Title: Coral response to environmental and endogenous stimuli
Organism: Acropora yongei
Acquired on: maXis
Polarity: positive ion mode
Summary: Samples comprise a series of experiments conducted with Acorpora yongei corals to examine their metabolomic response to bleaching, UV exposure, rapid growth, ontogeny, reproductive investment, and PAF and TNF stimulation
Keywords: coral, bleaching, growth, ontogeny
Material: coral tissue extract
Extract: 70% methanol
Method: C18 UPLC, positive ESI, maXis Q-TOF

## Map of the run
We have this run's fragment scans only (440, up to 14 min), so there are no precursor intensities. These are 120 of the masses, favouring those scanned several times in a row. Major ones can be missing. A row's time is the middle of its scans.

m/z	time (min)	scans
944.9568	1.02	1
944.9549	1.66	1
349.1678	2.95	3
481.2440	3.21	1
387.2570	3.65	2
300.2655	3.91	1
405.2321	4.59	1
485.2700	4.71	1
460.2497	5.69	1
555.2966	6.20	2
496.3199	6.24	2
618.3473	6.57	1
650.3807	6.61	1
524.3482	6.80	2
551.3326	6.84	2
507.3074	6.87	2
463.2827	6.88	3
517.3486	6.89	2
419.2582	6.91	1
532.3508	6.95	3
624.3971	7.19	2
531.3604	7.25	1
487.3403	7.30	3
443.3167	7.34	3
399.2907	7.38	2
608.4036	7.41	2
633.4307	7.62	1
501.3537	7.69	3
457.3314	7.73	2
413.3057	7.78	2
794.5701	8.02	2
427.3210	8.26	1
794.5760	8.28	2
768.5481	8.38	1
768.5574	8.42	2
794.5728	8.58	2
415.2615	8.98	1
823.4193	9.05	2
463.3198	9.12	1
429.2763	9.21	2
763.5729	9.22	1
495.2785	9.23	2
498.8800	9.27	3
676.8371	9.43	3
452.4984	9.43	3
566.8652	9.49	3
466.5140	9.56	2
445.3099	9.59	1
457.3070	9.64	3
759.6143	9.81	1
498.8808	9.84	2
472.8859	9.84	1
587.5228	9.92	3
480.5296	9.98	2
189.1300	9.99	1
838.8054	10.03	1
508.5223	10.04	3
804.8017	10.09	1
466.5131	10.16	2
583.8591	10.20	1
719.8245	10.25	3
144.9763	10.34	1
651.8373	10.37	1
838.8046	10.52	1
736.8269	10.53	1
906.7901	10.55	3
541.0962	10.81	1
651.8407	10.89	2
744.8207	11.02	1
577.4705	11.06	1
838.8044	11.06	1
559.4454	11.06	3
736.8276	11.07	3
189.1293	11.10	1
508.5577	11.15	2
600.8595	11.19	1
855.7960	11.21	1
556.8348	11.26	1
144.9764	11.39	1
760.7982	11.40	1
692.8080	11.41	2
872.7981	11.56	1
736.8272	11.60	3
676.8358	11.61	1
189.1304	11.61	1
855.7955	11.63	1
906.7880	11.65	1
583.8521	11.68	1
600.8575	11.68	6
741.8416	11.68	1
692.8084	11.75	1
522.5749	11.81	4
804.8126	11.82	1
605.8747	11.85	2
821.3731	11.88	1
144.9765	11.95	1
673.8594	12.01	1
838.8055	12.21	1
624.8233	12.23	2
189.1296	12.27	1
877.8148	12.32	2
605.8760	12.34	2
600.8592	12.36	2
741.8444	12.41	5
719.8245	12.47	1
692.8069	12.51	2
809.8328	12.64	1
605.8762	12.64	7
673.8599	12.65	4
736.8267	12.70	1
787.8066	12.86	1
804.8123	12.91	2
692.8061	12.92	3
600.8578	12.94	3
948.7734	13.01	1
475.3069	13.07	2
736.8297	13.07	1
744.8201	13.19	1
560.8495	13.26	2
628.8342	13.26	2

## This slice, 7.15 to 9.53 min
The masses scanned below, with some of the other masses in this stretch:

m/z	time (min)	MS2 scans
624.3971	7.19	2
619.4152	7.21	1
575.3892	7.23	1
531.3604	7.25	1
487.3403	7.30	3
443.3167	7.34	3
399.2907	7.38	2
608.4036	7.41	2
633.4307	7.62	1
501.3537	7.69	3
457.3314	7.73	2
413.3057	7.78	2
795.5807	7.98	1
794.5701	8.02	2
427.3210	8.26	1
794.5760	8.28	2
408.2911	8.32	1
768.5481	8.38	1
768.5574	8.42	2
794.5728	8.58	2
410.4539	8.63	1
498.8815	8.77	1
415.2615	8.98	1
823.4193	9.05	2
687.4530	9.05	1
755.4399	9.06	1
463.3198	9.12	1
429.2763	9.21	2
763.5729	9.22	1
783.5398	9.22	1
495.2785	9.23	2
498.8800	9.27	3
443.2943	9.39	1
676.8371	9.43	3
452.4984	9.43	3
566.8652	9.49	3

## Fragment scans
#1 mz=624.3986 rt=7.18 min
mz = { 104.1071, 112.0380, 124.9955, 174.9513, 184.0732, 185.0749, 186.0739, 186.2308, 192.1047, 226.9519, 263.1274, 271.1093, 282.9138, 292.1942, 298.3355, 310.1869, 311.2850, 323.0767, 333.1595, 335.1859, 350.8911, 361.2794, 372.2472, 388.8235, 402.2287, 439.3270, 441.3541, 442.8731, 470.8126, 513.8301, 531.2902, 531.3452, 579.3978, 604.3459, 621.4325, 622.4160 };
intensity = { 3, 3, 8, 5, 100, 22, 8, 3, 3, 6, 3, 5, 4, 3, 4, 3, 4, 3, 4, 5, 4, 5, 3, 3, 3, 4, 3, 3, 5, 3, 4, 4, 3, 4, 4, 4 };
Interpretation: Probably PC 26:4, C34H60NO8P, as [M+H-H2O]+. (p = 0.70).
Peak formulas, by exact mass: 184.0732 C5H15NO4P+; 186.0739 C8H12NO4+; 531.3452 C28H52O7P+

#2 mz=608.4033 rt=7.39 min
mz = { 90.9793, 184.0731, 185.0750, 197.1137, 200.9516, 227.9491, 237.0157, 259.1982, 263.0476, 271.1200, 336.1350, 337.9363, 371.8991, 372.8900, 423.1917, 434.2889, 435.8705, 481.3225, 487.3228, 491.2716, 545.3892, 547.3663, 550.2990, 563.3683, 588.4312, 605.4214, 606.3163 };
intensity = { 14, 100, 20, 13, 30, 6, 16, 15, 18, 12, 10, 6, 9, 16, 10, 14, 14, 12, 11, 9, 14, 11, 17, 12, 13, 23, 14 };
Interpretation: Ion formula probably C34H59NO6P+. This scan alone may not settle the call. Some main peaks are unassigned, so the spectrum may be mixed.

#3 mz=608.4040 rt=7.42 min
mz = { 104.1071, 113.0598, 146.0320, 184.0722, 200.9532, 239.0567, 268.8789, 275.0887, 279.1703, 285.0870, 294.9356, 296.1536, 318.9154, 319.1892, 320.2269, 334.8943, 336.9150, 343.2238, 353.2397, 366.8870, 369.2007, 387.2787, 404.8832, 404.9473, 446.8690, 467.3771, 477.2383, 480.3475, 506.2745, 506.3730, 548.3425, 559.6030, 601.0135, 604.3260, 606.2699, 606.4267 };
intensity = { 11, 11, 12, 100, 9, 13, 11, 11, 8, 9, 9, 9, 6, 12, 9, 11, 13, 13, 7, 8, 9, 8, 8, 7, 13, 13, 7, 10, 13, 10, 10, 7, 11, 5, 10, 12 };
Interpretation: Ion formula probably C34H59NO6P+. This scan alone may not settle the call. (p = 0.67).
Peak formulas, by exact mass: 104.1071 C5H14NO+; 113.0598 C6H9O2+; 184.0722 C5H15NO4P+; 279.1703 C13H28O4P+; 285.0870 C13H18O5P+; 506.3730 C30H53NO3P+

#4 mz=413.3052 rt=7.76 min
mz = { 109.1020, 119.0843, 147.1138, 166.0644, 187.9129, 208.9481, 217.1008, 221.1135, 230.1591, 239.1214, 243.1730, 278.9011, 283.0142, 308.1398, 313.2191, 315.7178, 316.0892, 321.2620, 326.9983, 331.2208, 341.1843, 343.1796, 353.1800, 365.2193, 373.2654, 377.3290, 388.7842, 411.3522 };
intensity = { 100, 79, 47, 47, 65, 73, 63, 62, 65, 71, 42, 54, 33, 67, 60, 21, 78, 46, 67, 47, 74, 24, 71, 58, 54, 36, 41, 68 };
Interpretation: Ion formula probably C27H41O3+.

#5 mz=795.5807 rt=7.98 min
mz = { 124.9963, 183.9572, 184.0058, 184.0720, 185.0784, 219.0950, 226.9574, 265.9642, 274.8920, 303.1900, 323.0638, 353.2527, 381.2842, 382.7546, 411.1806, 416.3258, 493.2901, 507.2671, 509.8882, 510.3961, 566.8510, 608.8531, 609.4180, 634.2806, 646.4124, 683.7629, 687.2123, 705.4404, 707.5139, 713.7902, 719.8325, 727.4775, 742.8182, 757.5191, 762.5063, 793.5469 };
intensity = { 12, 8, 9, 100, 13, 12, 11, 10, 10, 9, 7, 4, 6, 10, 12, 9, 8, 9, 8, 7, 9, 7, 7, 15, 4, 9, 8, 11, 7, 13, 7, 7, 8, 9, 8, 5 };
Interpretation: Ion formula probably C45H81NO8P+.

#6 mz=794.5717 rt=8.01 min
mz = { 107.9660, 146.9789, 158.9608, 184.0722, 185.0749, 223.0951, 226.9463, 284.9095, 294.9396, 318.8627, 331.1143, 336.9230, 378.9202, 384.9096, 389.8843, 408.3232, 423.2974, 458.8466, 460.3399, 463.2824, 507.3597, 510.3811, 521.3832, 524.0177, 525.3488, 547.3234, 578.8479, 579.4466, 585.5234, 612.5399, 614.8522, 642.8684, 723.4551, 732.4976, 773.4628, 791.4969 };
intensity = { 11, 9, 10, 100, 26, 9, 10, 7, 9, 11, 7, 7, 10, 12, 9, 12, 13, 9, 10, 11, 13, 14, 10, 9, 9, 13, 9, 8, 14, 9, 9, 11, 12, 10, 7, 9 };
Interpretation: C45H81NO8P+; most likely C45H80NO8P as [M+H]+. No structure assigned. (p = 0.75).
Peak formulas, by exact mass: 184.0722 C5H15NO4P+; 223.0951 C12H15O4+; 460.3399 C28H46NO4+; 463.2824 C23H44O7P+; 507.3597 C30H52O4P+; 525.3488 C26H54O8P+; 585.5234 C39H69O3+; 732.4976 C42H71NO7P+

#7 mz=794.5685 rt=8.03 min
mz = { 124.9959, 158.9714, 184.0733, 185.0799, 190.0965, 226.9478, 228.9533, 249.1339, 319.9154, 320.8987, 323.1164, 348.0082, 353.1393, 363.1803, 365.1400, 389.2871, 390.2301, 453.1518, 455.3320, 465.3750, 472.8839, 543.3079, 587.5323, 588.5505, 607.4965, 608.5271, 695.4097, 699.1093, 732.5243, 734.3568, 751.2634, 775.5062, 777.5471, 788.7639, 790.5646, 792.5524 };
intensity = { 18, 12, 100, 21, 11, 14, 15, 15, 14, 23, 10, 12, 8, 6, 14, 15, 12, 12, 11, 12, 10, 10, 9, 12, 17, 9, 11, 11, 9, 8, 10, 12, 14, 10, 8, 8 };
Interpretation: Ion formula probably C45H81NO8P+.
Peak formulas, by exact mass: 184.0733 C5H15NO4P+; 185.0799 C9H13O4+; 543.3079 C28H48O8P+; 732.5243 C43H75NO6P+; 777.5471 C45H78O8P+

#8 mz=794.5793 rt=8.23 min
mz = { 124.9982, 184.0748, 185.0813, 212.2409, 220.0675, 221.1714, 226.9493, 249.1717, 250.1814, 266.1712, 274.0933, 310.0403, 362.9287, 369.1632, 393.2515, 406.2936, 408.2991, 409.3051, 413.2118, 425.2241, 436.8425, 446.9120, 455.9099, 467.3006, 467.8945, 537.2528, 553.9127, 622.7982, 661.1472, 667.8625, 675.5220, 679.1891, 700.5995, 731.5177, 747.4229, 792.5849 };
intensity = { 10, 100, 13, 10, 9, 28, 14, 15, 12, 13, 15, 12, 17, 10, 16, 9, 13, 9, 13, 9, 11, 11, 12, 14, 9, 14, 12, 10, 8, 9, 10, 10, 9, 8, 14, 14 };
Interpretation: Ion formula probably C45H81NO8P+. This scan alone may not settle the call.

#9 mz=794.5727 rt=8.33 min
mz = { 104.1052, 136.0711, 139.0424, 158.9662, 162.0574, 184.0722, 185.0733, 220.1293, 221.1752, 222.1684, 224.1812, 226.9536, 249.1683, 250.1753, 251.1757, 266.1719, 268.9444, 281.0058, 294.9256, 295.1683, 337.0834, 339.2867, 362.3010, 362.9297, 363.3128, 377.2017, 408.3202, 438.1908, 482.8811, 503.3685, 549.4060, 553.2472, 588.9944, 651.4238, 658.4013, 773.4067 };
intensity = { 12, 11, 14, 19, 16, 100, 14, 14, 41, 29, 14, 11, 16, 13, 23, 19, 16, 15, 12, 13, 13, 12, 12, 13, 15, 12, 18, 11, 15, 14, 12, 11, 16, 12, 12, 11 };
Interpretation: C45H81NO8P+; most likely C45H82NO9P as [M+H-H2O]+. No structure assigned. (p = 0.75).
Peak formulas, by exact mass: 104.1052 C5H14NO+; 184.0722 C5H15NO4P+; 221.1752 C11H25O4+; 222.1684 C10H24NO4+; 249.1683 C12H25O5+; 251.1757 C12H28O3P+; 339.2867 C21H39O3+; 363.3128 C20H43O5+; 408.3202 C21H47NO4P+; 549.4060 C33H58O4P+

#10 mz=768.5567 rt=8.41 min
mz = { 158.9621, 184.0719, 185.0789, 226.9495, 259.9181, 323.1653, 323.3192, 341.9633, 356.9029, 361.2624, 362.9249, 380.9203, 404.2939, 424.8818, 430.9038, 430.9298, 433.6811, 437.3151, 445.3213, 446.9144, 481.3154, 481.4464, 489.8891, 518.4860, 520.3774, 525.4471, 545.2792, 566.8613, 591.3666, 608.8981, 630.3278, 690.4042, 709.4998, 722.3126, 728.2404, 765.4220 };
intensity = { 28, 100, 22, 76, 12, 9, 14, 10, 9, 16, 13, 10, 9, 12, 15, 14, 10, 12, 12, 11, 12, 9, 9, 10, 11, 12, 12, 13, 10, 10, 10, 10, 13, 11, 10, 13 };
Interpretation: Ion formula probably C43H79NO8P+.

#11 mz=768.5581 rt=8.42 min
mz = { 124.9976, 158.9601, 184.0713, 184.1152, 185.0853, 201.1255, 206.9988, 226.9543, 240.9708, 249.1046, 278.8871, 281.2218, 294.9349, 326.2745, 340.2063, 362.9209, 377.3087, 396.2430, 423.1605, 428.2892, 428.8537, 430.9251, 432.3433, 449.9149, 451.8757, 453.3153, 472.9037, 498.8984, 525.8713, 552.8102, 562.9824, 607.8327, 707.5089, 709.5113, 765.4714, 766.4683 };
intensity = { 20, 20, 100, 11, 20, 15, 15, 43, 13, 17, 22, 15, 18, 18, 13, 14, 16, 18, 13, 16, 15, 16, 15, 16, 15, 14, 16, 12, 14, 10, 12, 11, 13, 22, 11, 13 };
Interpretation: Ion formula probably C43H79NO8P+.

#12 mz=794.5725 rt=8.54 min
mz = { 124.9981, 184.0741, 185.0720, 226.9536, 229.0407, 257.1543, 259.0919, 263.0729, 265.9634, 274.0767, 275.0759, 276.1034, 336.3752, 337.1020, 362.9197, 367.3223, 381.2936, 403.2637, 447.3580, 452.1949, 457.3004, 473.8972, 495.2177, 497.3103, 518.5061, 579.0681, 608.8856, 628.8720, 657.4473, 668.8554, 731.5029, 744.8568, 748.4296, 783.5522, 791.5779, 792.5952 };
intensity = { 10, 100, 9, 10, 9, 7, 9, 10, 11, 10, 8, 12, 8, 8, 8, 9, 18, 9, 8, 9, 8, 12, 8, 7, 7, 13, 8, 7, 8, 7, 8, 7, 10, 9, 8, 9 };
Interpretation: C45H81NO8P+; most likely C45H80NO8P as [M+H]+. No structure assigned. (p = 0.75).
Peak formulas, by exact mass: 124.9981 C2H6O4P+; 257.1543 C17H21O2+; 259.0919 C8H20O7P+; 276.1034 C18H14NO2+; 367.3223 C23H43O3+; 447.3580 C25H52O4P+; 657.4473 C36H66O8P+; 731.5029 C43H72O7P+

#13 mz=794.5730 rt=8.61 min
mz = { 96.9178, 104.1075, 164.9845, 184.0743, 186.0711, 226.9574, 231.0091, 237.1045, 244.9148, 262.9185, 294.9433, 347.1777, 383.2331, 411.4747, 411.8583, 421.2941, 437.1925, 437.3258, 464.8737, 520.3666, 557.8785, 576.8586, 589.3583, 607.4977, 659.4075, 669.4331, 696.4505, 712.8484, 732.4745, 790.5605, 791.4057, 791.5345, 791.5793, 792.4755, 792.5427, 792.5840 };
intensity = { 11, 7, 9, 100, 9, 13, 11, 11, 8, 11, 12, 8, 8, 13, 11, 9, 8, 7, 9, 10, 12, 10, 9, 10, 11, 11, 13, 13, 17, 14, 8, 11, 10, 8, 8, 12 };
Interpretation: C45H81NO8P+; most likely C45H80NO8P as [M+H]+. No structure assigned. Some main peaks are unassigned, so the spectrum may be mixed.

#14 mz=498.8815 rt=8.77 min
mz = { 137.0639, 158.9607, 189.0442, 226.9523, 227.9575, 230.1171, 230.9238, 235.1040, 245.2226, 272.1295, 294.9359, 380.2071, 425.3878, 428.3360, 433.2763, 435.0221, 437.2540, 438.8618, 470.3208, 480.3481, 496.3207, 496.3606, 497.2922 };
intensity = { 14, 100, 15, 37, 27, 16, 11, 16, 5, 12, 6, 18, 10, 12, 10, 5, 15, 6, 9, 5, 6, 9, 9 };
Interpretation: Reads as inorganic or metal-containing ion. This scan alone may not settle the call. (p = 0.73)

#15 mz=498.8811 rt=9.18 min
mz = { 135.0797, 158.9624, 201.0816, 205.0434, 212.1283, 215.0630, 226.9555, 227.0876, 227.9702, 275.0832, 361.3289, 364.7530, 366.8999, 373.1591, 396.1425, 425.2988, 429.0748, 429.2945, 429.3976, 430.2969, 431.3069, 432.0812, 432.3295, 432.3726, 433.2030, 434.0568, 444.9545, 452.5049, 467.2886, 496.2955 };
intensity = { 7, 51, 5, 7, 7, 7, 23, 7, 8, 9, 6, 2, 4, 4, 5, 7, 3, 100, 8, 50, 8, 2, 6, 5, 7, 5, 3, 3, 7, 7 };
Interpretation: Reads as inorganic or metal-containing ion. This scan alone may not settle the call. (p = 0.62)

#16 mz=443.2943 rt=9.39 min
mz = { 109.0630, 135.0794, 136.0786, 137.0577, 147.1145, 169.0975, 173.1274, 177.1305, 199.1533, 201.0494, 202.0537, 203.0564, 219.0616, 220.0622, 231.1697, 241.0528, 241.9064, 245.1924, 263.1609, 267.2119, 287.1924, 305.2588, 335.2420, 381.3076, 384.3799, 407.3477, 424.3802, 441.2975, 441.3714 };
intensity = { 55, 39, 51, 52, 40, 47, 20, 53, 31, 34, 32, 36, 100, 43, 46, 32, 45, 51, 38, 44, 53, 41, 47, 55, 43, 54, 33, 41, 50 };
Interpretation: Ion formula probably C26H39N2O4+. This scan alone may not settle the call.

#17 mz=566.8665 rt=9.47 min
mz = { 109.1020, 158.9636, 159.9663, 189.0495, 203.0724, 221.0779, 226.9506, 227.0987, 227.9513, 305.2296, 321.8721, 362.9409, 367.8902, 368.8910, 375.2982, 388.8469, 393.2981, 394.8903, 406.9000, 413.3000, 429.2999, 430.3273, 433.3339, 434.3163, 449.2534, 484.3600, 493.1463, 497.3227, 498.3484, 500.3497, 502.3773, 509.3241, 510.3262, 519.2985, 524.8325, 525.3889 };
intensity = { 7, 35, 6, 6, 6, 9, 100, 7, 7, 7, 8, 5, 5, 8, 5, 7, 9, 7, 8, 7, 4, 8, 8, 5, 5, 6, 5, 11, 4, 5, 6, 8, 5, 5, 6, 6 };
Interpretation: Reads as inorganic or metal-containing ion. This scan alone may not settle the call. (p = 0.64)

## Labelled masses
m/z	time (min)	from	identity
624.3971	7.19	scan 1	likely PC 26:4, C34H60NO8P [M+H-H2O]+
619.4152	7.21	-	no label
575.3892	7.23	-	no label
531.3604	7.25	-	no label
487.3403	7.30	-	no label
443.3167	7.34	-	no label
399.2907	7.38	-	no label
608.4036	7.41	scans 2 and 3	tentatively C34H59NO6P+ (the spectrum may be mixed)
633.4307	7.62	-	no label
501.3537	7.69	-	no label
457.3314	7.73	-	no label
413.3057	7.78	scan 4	tentatively C27H41O3+
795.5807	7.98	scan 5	perhaps an isotope peak of C45H81NO8P+
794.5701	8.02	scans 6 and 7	probably C45H80NO8P [M+H]+
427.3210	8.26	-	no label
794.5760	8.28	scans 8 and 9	probably C45H82NO9P [M+H-H2O]+
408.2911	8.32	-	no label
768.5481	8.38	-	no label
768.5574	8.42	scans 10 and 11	tentatively C43H79NO8P+
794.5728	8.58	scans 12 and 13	probably C45H80NO8P [M+H]+
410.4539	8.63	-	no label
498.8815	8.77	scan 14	probably an inorganic or metal-containing ion
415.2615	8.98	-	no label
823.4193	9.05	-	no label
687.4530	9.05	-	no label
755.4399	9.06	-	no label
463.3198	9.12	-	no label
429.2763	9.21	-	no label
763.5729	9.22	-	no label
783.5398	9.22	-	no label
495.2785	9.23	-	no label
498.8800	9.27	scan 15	probably an inorganic or metal-containing ion
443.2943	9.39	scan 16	tentatively C26H39N2O4+
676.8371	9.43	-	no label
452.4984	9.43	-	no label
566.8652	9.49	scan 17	probably an inorganic or metal-containing ion